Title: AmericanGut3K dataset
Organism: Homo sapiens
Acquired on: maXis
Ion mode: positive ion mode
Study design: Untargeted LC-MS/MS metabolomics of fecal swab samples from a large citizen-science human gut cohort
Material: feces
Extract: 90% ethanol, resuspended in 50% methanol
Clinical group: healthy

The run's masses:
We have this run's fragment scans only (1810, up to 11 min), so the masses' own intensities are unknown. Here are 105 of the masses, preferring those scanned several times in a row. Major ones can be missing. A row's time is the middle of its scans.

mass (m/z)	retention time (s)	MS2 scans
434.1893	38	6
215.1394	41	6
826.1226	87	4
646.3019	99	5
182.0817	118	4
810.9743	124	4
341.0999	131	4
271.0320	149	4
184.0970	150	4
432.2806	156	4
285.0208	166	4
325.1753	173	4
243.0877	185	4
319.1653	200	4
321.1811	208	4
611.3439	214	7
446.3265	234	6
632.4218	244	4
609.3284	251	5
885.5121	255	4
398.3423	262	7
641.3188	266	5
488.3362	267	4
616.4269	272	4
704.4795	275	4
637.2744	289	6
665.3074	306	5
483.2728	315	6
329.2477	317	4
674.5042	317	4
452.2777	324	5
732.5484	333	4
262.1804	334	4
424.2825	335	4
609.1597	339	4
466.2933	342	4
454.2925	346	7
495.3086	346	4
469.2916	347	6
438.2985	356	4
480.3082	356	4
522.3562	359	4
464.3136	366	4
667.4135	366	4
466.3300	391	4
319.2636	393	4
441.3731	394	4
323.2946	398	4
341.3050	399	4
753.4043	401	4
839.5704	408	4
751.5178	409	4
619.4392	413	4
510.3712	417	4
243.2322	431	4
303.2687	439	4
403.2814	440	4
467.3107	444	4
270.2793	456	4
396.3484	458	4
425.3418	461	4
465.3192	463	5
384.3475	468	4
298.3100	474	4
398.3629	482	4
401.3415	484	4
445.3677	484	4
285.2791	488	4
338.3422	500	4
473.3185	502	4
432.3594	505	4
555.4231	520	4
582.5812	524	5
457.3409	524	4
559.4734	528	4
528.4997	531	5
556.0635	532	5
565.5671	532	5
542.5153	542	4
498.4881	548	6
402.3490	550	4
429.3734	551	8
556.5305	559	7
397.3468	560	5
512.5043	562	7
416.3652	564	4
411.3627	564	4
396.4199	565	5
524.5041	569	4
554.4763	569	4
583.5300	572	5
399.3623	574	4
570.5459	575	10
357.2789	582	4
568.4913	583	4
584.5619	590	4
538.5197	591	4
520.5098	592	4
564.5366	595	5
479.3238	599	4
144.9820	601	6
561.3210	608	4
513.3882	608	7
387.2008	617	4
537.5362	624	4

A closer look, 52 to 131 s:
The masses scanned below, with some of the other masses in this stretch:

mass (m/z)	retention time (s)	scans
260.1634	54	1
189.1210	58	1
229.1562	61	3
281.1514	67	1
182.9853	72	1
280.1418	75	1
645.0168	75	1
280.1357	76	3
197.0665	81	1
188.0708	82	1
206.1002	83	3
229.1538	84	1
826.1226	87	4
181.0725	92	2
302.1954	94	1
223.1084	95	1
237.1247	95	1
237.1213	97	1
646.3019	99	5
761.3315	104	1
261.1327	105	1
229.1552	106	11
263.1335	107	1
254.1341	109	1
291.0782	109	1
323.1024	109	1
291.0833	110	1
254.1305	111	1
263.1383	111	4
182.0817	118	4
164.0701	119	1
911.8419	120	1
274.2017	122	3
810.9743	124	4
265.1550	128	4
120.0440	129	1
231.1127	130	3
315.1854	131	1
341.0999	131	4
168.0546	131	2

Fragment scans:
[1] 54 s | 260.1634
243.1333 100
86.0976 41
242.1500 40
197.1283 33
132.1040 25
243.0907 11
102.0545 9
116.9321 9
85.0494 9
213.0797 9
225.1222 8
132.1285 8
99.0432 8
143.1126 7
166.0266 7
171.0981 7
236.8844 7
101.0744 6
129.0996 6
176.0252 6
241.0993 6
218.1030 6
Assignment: Small ions: 102.0545 C4H8NO2+.

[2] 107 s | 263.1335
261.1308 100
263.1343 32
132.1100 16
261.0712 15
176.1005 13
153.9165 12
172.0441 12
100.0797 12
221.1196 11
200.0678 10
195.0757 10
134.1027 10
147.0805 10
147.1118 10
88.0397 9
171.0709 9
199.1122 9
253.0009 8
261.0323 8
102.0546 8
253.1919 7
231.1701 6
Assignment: Small ions: 147.1118 C6H15N2O2+, 102.0546 C4H8NO2+, 88.0397 C3H6NO2+.

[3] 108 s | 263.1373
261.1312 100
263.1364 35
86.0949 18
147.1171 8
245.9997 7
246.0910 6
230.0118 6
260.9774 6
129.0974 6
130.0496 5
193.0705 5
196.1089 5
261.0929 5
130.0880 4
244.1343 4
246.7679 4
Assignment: Small ions: 147.1171 C11H15+, 130.0496 C5H8NO3+.

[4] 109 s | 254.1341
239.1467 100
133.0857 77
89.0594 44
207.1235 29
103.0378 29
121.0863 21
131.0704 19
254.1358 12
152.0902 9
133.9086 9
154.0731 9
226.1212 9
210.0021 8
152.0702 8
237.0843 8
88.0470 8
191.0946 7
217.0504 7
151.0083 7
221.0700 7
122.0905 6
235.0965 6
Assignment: Small ions: 121.0863 C5H13O3+, 103.0378 C4H7O3+, 89.0594 C4H9O2+. Often a marker: 89.0594 (polyethylene glycol unit); isomers are possible.

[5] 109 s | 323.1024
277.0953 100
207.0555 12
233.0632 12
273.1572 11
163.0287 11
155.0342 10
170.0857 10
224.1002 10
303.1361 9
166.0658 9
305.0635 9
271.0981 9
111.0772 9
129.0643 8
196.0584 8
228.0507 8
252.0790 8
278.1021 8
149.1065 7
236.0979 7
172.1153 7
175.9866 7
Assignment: Ion formula probably C18H15N2O4+. (p = 0.55).
Fragment ions:
  155.0342 = C7H7O4+
  166.0658 = C12H8N+
  207.0555 = C13H7N2O+
  277.0953 = C17H13N2O2+ (loss of CH2O2)

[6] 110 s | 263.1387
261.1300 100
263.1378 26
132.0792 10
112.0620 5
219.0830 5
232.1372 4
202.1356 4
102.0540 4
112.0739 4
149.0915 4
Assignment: Ion formula probably C14H19N2O3+. This ion alone may not settle the call.

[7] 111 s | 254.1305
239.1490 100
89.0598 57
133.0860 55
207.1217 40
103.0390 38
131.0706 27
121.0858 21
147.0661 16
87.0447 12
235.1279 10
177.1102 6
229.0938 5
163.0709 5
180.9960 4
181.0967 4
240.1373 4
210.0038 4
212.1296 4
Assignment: No annotation.

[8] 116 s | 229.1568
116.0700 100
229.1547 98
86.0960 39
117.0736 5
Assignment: C11H21N2O3+; most likely C11H20N2O3 as [M+H]+. No structure assigned. (p = 0.85). Likely class: Carboxylic acids and derivatives.
Ranked candidates for C11H20N2O3 [M+H]+:
  H-Ile-Pro-OH, CCC(C)C(N)C(=O)N1CCCC1C(=O)O (12%)
  Leucylproline, CC(C)CC(N)C(=O)N1CCCC1C(=O)O (6%)
  not listed (82%)
Fragment ions:
  86.0960 = C5H12N+
  116.0700 = C5H10NO2+
  229.1547 = C11H21N2O3+ (precursor)

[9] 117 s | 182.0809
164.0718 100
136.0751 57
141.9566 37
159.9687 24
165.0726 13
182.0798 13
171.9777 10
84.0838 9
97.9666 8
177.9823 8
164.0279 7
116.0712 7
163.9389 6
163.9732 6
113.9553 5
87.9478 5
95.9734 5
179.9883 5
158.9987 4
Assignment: Composition C9H12NO3+; not identified further. This scan alone may not settle the call.

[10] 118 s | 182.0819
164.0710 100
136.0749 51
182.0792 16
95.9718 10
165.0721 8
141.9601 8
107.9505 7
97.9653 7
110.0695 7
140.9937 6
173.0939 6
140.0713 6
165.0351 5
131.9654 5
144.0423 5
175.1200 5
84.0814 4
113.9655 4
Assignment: C9H12NO3+; most likely C9H11NO3 as [M+H]+. No structure assigned. This scan alone may not settle the call. (p = 0.82).
Fragment ions:
  84.0814 = C5H10N+ (loss of C4H2O3)
  136.0749 = C8H10NO+ (loss of CH2O2)
  140.0713 = C7H10NO2+ (loss of C2H2O)
  164.0710 = C9H10NO2+ (loss of H2O)
  182.0792 = C9H12NO3+ (precursor)

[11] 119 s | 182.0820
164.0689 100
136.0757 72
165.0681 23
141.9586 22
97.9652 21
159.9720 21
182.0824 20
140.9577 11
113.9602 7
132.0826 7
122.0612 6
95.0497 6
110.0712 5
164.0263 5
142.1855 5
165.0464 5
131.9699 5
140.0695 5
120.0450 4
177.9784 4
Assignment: Composition C9H12NO3+; not identified further. This scan alone may not settle the call.

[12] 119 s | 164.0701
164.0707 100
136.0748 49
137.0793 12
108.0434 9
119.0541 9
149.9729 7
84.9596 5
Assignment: C9H10NO2+; most likely C9H9NO2 as [M+H]+. No structure assigned. (p = 0.86).
Ranked candidates for C9H9NO2 [M+H]+:
  3,4-dihydro-2H-pyrano[3,2-c]pyridine-8-carbaldehyde, O=Cc1cncc2c1OCCC2 (20%)
  7-amino-2,3-dihydro-1-benzofuran-4-carbaldehyde, Nc1ccc(C=O)c2c1OCC2 (7%)
  3,4-dihydro-2H-pyrano[2,3-c]pyridine-5-carbaldehyde, O=Cc1cncc2c1CCCO2 (6%)
  not listed (67%)
Fragment ions:
  108.0434 = C6H6NO+ (loss of C3H4O)
  136.0748 = C8H10NO+ (loss of CO)
  164.0707 = C9H10NO2+ (precursor)

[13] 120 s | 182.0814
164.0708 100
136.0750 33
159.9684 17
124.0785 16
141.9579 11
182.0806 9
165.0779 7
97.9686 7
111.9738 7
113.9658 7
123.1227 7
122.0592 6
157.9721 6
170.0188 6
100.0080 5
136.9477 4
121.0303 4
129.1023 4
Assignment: C9H12NO3+; most likely C9H11NO3 as [M+H]+. No structure assigned. This scan alone may not settle the call. (p = 0.92).
Fragment ions:
  122.0592 = C7H8NO+ (loss of C2H4O2)
  136.0750 = C8H10NO+ (loss of CH2O2)
  164.0708 = C9H10NO2+ (loss of H2O)
  182.0806 = C9H12NO3+ (precursor)

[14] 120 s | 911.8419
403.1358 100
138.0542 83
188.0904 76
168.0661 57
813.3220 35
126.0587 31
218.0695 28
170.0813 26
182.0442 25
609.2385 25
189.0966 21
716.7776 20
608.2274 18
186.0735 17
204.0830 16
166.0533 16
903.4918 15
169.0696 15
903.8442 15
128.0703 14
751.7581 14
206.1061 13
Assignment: Small ions: 170.0813 C8H12NO3+, 168.0661 C8H10NO3+.

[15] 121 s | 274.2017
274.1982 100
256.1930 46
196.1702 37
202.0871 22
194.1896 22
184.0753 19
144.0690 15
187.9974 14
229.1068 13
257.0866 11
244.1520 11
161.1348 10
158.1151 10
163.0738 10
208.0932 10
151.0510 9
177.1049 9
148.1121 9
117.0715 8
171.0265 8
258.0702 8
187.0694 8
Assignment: No confident match or formula.

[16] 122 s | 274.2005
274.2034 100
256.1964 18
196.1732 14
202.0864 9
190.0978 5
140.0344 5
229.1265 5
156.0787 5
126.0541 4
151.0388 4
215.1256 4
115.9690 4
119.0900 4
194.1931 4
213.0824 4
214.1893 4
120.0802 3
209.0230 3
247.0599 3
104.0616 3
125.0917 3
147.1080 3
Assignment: Losses from the precursor: C3H9N to 215.1256.

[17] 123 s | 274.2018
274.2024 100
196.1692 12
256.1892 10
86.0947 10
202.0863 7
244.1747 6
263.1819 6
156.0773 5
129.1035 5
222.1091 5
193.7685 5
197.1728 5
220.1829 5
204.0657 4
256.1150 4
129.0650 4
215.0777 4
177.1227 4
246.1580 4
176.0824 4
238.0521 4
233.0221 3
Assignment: C14H28NO4+; most likely C14H27NO4 as [M+H]+. No structure assigned.

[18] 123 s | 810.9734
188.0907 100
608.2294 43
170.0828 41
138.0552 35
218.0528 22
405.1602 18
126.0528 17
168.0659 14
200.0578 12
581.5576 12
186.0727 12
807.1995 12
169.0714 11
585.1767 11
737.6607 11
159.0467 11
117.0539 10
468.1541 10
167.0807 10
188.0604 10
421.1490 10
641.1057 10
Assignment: Small ions: 168.0659 C8H10NO3+, 138.0552 C7H8NO2+, 117.0539 C5H9O3+.

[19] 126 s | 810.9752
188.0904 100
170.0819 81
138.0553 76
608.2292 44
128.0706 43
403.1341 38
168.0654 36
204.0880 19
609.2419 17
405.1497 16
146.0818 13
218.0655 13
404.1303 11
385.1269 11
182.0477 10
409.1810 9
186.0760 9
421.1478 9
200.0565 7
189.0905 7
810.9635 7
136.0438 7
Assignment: Small ions: 146.0818 C6H12NO3+, 138.0553 C7H8NO2+.

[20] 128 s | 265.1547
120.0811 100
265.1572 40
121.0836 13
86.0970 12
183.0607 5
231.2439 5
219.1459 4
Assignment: C14H21N2O3+; most likely C14H20N2O3 as [M+H]+. No structure assigned. This scan alone may not settle the call. (p = 0.83).
Fragment ions:
  86.0970 = C5H12N+
  120.0811 = C8H10N+
  265.1572 = C14H21N2O3+ (precursor)

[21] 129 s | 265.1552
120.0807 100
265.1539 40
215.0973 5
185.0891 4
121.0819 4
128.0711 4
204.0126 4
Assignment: C14H21N2O3+; most likely C14H20N2O3 as [M+H]+. No structure assigned. (p = 0.89). Likely class: Carboxylic acids and derivatives.
Ranked candidates for C14H20N2O3 [M+H]+:
  Phenylalanylvaline, CC(C)C(NC(=O)C(N)Cc1ccccc1)C(=O)O (10%)
  not listed (90%)
Fragment ions:
  120.0807 = C8H10N+
  128.0711 = C6H10NO2+
  265.1539 = C14H21N2O3+ (precursor)

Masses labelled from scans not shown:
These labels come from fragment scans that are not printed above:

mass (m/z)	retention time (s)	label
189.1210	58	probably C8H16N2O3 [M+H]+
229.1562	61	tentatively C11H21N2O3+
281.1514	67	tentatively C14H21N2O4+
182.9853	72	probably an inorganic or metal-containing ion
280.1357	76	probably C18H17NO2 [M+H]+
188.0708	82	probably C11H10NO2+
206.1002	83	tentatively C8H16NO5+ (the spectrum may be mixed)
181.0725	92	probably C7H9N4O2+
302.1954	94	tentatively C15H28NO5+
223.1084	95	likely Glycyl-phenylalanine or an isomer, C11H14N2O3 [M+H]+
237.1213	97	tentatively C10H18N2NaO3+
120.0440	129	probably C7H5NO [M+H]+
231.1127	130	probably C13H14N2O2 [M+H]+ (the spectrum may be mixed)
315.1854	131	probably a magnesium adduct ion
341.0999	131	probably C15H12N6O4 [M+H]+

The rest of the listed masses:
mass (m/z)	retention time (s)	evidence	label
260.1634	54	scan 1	not assigned
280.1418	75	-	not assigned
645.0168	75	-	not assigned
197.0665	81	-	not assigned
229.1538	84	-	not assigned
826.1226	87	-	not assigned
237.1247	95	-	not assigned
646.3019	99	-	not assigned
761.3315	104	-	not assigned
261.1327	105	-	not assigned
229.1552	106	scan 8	probably C11H20N2O3 [M+H]+
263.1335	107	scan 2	not assigned
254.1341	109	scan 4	not assigned
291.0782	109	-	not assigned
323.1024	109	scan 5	tentatively C18H15N2O4+
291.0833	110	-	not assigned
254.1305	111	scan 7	not assigned
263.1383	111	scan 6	tentatively C14H19N2O3+
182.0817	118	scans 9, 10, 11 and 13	probably C9H11NO3 [M+H]+
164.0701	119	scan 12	probably C9H9NO2 [M+H]+
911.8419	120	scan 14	not assigned
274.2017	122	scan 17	probably C14H27NO4 [M+H]+
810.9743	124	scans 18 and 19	not assigned
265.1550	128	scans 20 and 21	probably C14H20N2O3 [M+H]+
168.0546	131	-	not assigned